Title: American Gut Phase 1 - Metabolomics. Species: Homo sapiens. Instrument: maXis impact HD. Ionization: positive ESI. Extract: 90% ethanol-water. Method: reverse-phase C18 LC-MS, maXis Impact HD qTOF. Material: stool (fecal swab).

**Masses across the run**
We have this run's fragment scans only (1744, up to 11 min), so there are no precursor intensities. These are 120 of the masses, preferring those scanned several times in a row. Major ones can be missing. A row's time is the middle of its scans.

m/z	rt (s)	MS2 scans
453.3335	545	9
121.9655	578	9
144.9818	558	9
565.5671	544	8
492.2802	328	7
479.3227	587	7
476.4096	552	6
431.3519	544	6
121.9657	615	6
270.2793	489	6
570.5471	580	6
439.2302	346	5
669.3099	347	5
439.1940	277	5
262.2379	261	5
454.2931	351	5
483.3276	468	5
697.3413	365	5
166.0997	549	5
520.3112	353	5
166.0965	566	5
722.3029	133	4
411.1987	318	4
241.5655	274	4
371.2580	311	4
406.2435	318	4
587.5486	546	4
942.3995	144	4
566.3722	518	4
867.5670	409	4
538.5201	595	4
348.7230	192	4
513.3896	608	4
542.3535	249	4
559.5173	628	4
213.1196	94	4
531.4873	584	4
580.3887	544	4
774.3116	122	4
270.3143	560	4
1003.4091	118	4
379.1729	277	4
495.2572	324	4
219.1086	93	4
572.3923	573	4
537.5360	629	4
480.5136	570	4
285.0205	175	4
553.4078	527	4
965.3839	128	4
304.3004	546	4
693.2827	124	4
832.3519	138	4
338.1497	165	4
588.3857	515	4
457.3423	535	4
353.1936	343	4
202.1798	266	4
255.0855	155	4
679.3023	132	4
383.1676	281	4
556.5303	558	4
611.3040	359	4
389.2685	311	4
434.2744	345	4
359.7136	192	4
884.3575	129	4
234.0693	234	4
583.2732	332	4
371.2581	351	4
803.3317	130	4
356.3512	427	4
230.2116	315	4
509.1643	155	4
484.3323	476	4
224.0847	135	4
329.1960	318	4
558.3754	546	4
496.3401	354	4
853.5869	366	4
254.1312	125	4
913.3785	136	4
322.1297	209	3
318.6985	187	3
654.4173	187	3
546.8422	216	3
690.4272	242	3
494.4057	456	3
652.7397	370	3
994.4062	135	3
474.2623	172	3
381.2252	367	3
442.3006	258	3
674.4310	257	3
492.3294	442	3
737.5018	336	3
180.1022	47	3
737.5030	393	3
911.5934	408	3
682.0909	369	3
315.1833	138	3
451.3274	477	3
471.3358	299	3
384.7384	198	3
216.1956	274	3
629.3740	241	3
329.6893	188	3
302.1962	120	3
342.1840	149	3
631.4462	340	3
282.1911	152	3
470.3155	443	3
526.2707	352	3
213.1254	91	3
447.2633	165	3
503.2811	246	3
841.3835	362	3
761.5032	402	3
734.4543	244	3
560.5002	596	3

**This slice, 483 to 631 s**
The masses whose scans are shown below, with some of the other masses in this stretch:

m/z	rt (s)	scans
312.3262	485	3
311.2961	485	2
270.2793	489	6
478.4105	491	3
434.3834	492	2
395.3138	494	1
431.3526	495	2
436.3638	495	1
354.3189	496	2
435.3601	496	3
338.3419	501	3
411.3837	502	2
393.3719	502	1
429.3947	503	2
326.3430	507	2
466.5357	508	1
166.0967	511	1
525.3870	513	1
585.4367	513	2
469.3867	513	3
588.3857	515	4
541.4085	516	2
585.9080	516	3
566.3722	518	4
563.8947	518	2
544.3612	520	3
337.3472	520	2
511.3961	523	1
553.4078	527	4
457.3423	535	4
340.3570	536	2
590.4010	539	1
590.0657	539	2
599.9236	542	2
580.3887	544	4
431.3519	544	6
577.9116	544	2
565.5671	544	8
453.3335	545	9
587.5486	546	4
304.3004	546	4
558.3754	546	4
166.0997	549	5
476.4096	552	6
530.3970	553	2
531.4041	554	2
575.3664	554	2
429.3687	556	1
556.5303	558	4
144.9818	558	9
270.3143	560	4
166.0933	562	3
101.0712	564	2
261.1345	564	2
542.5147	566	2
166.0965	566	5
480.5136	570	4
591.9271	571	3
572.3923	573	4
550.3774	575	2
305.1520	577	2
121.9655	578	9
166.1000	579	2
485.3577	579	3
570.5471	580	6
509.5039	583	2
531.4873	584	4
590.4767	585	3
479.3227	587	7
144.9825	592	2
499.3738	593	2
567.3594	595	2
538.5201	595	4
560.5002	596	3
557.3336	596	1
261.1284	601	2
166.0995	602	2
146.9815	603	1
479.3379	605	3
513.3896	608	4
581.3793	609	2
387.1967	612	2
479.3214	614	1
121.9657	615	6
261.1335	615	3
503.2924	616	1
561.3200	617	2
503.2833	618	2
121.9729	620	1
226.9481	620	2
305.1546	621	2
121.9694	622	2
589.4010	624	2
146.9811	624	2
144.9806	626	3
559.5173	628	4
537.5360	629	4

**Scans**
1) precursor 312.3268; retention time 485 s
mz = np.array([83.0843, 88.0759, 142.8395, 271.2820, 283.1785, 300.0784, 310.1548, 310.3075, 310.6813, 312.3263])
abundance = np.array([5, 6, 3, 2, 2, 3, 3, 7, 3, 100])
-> Tentative composition C20H42NO+. A better scan would help confirm this.

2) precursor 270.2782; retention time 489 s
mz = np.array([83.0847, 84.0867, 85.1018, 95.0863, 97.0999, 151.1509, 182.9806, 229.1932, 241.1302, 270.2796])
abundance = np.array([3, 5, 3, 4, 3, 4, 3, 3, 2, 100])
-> The ion is C17H36NO+. A better scan would help confirm this.

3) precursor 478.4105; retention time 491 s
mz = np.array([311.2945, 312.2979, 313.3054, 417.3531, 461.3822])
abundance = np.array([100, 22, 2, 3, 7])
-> The ion is C26H56NO6+. Some main peaks are unassigned, so the spectrum may be mixed.

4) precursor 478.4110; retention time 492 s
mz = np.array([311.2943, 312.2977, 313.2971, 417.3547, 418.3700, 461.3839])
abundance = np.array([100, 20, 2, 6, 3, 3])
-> The ion is C26H56NO6+. Some main peaks are unassigned, so the spectrum may be mixed.

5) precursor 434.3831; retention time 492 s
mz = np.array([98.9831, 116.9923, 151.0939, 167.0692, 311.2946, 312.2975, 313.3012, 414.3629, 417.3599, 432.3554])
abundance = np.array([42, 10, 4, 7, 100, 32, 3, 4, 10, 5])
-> The ion is C24H52NO5+. Some main peaks are unassigned, so the spectrum may be mixed.

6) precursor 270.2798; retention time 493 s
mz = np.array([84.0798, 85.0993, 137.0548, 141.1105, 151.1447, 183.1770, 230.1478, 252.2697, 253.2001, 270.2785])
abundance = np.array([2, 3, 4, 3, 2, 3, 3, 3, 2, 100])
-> Tentative composition C17H36NO+.

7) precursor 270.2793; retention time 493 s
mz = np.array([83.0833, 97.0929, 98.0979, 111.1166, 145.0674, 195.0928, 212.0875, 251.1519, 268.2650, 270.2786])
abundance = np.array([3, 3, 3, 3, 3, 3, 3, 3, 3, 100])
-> Tentative composition C17H36NO+.

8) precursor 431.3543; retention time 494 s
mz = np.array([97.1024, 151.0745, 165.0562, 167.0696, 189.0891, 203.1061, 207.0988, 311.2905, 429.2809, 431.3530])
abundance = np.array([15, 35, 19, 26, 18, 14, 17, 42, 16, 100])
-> No confident formula. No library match.

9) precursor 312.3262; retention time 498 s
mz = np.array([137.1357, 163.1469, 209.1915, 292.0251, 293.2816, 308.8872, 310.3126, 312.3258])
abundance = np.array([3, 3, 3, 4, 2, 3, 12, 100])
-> Tentative composition C20H42NO+. A better scan would help confirm this.

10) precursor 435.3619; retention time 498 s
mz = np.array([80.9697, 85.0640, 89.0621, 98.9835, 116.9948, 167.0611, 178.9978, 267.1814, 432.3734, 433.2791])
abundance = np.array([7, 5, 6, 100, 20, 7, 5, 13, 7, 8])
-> Tentative composition C24H52O4P+. Confidence 0.62.
Chance of each structure for C24H51O4P [M+H]+: Tris(2-ethylhexyl)phosphate, CCCCC(CC)COP(=O)(OCC(CC)CCCC)OCC(CC)CCCC, p=26% | not listed, p=74%
Peaks: 85.0640 = C5H9O+ | 98.9835 = H4O4P+

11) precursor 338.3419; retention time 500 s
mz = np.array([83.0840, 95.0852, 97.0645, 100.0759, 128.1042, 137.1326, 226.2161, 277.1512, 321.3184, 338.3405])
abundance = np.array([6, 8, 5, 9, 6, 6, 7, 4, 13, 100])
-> The ion is C22H44NO+.

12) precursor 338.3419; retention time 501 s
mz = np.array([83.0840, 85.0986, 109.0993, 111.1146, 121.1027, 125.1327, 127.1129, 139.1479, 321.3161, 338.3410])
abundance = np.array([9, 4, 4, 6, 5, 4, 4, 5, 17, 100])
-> Tentatively the lipid FA 22:1 amide (C22H43NO, [M+H]+).

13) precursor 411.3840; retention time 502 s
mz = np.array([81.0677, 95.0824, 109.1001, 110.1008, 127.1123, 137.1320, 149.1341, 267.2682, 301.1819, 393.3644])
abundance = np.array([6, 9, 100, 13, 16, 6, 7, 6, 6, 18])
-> Tentative composition C26H51O3+. A better scan would help confirm this. Confidence 0.84.
Peaks: 109.1001 = C8H13+ | 127.1123 = C8H15O+ | 137.1320 = C10H17+ | 267.2682 = C18H35O+

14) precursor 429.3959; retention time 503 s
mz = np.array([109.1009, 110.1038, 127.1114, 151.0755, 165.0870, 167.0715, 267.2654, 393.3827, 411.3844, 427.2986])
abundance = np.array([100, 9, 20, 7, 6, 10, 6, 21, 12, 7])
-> The ion is C26H53O4+. A better scan would help confirm this. Confidence 0.91.
Peaks: 109.1009 = C8H13+ | 127.1114 = C8H15O+ | 411.3844 = C26H51O3+ (loss of H2O)

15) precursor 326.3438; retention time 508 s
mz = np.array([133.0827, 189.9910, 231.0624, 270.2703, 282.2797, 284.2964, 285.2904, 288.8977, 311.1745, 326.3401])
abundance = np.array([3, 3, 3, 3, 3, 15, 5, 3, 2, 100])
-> Tentative composition C21H44NO+. A better scan would help confirm this.

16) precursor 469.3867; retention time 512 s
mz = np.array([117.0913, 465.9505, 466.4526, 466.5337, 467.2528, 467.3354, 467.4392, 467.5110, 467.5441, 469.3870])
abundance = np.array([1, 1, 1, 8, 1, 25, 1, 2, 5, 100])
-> Tentative composition C26H54NaO5+. Another ion of the same compound would help confirm this.

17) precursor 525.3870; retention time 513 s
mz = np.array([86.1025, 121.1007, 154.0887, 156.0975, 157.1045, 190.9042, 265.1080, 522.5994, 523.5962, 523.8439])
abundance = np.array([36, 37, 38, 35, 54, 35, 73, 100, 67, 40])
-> Fragments with one fitting formula: 121.1007 C9H13+. No confident formula. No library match.

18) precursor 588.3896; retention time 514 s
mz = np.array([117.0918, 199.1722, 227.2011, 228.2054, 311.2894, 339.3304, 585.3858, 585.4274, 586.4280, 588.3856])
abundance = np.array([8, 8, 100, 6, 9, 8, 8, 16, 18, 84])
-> Tentative composition C34H54NO7+. A better scan would help confirm this. Confidence 0.84.
Chance of each structure for C34H50O7 [M+NH4]+: carbenoxolone, CC1(C(=O)O)CCC2(C)CCC3(C)C(=CC(=O)C4C5(C)CCC(OC(=O)CCC(=O)O)C(C)(C)C5CCC43C)C2C1, p=25% | not listed, p=75%
Peaks: 227.2011 = C14H27O2+ | 588.3856 = C34H54NO7+ (precursor)

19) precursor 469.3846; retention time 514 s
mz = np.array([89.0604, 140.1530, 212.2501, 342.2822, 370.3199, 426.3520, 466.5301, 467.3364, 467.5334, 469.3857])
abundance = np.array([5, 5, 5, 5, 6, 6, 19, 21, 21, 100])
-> Tentative composition C26H54NaO5+. Another ion of the same compound would help confirm this.

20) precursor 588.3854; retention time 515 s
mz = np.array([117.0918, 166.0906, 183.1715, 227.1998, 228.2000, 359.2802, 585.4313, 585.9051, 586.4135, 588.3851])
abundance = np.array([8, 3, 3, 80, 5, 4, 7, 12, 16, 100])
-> Tentative composition C34H54NO7+. A better scan would help confirm this. Confidence 0.73.
Chance of each structure for C34H50O7 [M+NH4]+: carbenoxolone, CC1(C(=O)O)CCC2(C)CCC3(C)C(=CC(=O)C4C5(C)CCC(OC(=O)CCC(=O)O)C(C)(C)C5CCC43C)C2C1, p=22% | not listed, p=78%
Peaks: 117.0918 = C6H13O2+ | 227.1998 = C14H27O2+ | 359.2802 = C20H39O5+ | 588.3851 = C34H54NO7+ (precursor)

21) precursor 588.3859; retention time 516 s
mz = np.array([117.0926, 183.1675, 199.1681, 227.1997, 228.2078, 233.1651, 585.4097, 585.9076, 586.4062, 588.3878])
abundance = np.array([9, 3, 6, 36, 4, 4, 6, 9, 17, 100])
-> Tentative composition C34H54NO7+. A better scan would help confirm this. Confidence 0.69.
Chance of each structure for C34H50O7 [M+NH4]+: carbenoxolone, CC1(C(=O)O)CCC2(C)CCC3(C)C(=CC(=O)C4C5(C)CCC(OC(=O)CCC(=O)O)C(C)(C)C5CCC43C)C2C1, p=22% | not listed, p=78%
Peaks: 199.1681 = C12H23O2+ | 227.1997 = C14H27O2+ | 588.3878 = C34H54NO7+ (precursor)

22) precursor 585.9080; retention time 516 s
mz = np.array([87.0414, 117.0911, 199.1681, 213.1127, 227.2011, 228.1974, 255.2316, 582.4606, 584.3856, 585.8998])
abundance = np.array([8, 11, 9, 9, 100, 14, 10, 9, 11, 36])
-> Fragments with one fitting formula: 117.0911 C6H13O2+. No confident formula. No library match.

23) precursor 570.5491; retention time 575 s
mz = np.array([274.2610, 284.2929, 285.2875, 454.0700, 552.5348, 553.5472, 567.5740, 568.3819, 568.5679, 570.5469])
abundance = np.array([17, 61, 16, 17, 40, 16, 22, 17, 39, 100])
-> Tentative composition C35H72NO4+. A better scan would help confirm this.

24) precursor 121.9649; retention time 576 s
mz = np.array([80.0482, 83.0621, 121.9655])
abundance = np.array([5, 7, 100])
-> Likely inorganic or metal-containing ion. A better scan would help confirm this. Confidence 0.54.

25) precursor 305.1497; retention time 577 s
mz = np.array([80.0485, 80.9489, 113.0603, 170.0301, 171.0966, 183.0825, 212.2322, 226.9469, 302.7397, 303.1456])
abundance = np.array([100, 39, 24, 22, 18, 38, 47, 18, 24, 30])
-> Fragments with one fitting formula: 113.0603 C6H9O2+, 80.0485 C5H6N+. No confident formula. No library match.

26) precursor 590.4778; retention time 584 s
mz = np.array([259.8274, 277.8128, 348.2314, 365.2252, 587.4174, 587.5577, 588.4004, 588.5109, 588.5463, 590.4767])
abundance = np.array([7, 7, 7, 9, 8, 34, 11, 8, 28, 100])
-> Tentative composition C34H65NNaO5+. Another ion of the same compound would help confirm this.

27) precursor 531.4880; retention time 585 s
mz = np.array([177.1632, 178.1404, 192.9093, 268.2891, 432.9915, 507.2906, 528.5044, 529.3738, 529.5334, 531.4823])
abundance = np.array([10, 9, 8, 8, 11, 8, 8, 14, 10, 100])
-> Tentative composition C32H64N2NaO2+. Another ion of the same compound would help confirm this.

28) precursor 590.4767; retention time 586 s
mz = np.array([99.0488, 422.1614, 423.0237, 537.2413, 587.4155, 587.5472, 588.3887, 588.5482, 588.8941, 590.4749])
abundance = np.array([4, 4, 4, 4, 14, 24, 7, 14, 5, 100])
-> Tentative composition C34H65NNaO5+. Another ion of the same compound would help confirm this.

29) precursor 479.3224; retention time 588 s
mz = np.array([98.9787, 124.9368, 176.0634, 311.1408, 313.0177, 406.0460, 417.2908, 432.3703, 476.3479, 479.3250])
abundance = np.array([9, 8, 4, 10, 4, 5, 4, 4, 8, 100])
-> No confident formula. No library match.

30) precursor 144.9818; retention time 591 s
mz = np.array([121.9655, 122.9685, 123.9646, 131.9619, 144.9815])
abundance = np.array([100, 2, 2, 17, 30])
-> Likely inorganic or metal-containing ion. Confidence 0.80.

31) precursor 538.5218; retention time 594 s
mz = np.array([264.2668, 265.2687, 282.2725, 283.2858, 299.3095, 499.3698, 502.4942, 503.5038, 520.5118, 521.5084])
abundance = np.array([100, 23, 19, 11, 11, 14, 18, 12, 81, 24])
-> The ion is C34H68NO3+. A better scan would help confirm this.

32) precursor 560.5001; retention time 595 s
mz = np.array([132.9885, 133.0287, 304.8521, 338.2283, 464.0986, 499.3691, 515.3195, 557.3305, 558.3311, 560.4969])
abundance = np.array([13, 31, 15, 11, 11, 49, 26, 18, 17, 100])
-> No confident formula. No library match.

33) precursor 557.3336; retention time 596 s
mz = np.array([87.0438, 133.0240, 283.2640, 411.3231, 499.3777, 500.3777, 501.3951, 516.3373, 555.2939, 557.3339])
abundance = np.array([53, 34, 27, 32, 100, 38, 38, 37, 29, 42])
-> Fragments with one fitting formula: 87.0438 C4H7O2+. No confident formula. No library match.

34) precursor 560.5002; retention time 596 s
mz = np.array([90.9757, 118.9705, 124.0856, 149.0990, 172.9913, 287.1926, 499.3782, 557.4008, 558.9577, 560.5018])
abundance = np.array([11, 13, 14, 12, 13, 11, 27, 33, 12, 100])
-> Tentative composition C36H66NO3+. A better scan would help confirm this.

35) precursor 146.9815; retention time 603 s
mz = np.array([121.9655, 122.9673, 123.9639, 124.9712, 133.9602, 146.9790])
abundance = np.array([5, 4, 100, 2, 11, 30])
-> Likely inorganic or metal-containing ion. Confidence 0.80.

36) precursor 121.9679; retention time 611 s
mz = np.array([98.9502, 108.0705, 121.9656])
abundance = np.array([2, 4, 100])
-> Likely inorganic or metal-containing ion. A better scan would help confirm this. Confidence 0.69.

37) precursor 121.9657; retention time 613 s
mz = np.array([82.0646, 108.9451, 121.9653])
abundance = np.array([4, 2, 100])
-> Likely inorganic or metal-containing ion. A better scan would help confirm this. Confidence 0.66.

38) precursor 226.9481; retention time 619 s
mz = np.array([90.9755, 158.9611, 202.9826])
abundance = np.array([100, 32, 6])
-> Likely inorganic or metal-containing ion. A better scan would help confirm this. Confidence 0.64.

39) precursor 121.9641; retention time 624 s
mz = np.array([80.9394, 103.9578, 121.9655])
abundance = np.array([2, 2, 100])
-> Likely inorganic or metal-containing ion. A better scan would help confirm this. Confidence 0.68.

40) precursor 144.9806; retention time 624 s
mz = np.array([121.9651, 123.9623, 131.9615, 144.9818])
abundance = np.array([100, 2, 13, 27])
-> Likely inorganic or metal-containing ion. Confidence 0.80.

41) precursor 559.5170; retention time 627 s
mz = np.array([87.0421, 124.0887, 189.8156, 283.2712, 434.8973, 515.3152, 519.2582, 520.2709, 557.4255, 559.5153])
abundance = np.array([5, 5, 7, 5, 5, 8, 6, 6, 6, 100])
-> Tentative composition C34H68N2NaO2+. Another ion of the same compound would help confirm this.

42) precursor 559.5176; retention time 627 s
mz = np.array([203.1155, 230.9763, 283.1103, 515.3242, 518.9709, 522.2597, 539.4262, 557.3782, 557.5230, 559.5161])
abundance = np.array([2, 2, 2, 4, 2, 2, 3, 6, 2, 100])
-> Tentative composition C34H68N2NaO2+. Another ion of the same compound would help confirm this.

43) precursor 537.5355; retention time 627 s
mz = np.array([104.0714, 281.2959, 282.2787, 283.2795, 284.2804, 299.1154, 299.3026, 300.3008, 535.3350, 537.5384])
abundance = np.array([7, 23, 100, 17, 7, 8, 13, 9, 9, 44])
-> C34H69N2O2+; most likely C34H68N2O2 as [M+H]+. No structure assigned. Confidence 0.81.
Chance of each structure for C34H68N2O2 [M+H]+: N-[2-(hexadecanoylamino)ethyl]hexadecanamide, CCCCCCCCCCCCCCCC(=O)NCCNC(=O)CCCCCCCCCCCCCCC, p=29% | 2-hexyl-N-[2-(2-hexyldecanoylamino)ethyl]decanamide, CCCCCCCCC(CCCCCC)C(=O)NCCNC(=O)C(CCCCCC)CCCCCCCC, p=5% | not listed, p=66%
Peaks: 104.0714 = C4H10NO2+ | 281.2959 = C18H37N2+ | 282.2787 = C18H36NO+ | 537.5384 = C34H69N2O2+ (precursor)

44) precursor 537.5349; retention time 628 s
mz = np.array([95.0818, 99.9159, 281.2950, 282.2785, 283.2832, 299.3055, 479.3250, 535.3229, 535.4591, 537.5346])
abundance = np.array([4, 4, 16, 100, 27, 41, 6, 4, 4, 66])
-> Tentatively N-[2-(hexadecanoylamino)ethyl]hexadecanamide, CCCCCCCCCCCCCCCC(=O)NCCNC(=O)CCCCCCCCCCCCCCC or a related isomer (C34H68N2O2, [M+H]+). Confidence 0.69. Likely class: Fatty Acyls.
Peaks: 281.2950 = C18H37N2+ | 282.2785 = C18H36NO+ | 299.3055 = C18H39N2O+ | 537.5346 = C34H69N2O2+ (precursor)

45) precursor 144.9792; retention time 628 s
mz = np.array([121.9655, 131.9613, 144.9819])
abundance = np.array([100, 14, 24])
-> Likely inorganic or metal-containing ion. A better scan would help confirm this. Confidence 0.50.

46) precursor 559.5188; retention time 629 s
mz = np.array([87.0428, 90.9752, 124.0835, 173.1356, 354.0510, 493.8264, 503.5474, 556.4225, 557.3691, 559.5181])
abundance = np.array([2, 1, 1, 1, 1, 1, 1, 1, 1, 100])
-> Appears at about the same time as scan 44, and the two masses fit one molecule, C34H68N2O2, as [M+H]+ there and [M+Na]+ here. So this ion is probably C34H68N2NaO2+.

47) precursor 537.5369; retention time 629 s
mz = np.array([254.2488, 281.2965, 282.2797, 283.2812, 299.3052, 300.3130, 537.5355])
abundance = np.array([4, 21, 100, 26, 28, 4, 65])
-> C34H69N2O2+; most likely C34H68N2O2 as [M+H]+. No structure assigned. A better scan would help confirm this. Confidence 0.93.
Chance of each structure for C34H68N2O2 [M+H]+: N-[2-(hexadecanoylamino)ethyl]hexadecanamide, CCCCCCCCCCCCCCCC(=O)NCCNC(=O)CCCCCCCCCCCCCCC, p=45% | not listed, p=55%
Peaks: 254.2488 = C16H32NO+ | 282.2797 = C18H36NO+ | 299.3052 = C18H39N2O+ | 537.5355 = C34H69N2O2+ (precursor)

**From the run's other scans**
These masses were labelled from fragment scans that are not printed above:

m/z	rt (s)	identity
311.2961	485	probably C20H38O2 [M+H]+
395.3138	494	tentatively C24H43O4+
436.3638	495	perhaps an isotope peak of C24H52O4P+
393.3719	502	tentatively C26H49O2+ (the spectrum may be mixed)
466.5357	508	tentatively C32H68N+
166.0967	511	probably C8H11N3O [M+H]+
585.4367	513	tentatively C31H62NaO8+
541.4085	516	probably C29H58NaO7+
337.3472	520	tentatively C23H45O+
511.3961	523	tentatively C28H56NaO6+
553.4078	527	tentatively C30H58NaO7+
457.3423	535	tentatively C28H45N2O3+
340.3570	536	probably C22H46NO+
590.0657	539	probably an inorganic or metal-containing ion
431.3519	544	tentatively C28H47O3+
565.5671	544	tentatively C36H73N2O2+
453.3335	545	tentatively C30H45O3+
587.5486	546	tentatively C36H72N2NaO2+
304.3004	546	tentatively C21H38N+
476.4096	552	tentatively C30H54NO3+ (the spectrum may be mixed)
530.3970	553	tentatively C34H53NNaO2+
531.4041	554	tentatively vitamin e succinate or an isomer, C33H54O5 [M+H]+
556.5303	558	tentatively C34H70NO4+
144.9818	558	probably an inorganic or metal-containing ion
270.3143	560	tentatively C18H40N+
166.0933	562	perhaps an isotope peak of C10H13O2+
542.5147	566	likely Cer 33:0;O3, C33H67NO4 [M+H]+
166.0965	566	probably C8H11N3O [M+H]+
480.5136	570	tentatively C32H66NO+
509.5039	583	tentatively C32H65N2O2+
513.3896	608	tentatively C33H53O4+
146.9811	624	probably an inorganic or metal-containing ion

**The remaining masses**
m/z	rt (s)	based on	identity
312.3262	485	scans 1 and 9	tentatively C20H42NO+
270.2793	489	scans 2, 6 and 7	probably C17H36NO+
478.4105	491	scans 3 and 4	probably C26H56NO6+ (the spectrum may be mixed)
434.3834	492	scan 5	probably C24H52NO5+ (the spectrum may be mixed)
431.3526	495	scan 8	unassigned
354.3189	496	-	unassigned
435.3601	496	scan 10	tentatively C24H52O4P+
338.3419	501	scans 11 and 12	tentatively FA 22:1 amide, C22H43NO [M+H]+, usually a lab contaminant
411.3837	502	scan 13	tentatively C26H51O3+
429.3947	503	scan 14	probably C26H53O4+
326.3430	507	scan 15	tentatively C21H44NO+
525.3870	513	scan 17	unassigned
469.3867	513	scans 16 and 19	tentatively C26H54NaO5+
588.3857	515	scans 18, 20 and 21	tentatively C34H54NO7+
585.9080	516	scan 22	unassigned
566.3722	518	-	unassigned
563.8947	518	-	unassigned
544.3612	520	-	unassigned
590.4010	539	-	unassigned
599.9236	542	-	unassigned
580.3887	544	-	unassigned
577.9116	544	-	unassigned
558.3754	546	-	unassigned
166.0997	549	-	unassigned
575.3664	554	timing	probably [M+2Na-H]+ of the molecule that gives 531.4041 (tentatively vitamin e succinate or an isomer)
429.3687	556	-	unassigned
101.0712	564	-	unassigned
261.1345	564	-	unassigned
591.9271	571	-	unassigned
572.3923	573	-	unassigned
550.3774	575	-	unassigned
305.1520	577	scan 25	unassigned
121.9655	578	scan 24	probably an inorganic or metal-containing ion
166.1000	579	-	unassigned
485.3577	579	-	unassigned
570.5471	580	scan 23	tentatively C35H72NO4+
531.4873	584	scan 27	tentatively C32H64N2NaO2+
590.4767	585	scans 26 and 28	tentatively C34H65NNaO5+
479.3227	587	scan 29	unassigned
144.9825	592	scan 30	probably an inorganic or metal-containing ion
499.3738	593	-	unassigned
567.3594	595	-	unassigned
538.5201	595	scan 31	probably C34H68NO3+
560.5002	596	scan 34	tentatively C36H66NO3+
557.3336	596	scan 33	unassigned
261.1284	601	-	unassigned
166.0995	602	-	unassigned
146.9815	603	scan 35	probably an inorganic or metal-containing ion
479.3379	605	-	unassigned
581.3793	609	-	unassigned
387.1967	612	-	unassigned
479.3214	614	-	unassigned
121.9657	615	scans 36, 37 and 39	probably an inorganic or metal-containing ion
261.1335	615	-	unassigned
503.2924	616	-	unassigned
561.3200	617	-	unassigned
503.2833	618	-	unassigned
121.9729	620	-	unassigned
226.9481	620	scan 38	probably an inorganic or metal-containing ion
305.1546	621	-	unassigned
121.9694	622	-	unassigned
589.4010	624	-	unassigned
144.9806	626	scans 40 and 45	probably an inorganic or metal-containing ion
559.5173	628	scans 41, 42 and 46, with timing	probably [M+Na]+ of the molecule that gives 537.5360 (tentatively N-[2-(hexadecanoylamino)ethyl]hexadecanamide or an isomer), usually a lab contaminant
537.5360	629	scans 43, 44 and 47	tentatively N-[2-(hexadecanoylamino)ethyl]hexadecanamide or an isomer, C34H68N2O2 [M+H]+, usually a lab contaminant

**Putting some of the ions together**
- At 554 s, 2 masses probably come from one molecule, tentatively vitamin e succinate or an isomer (C33H54O5): 531.4041 [M+H]+ and 575.3664 [M+2Na-H]+.
- At 629 s, 2 masses probably come from one molecule, tentatively N-[2-(hexadecanoylamino)ethyl]hexadecanamide or an isomer (C34H68N2O2), usually a lab contaminant: 537.5360 [M+H]+ and 559.5173 [M+Na]+.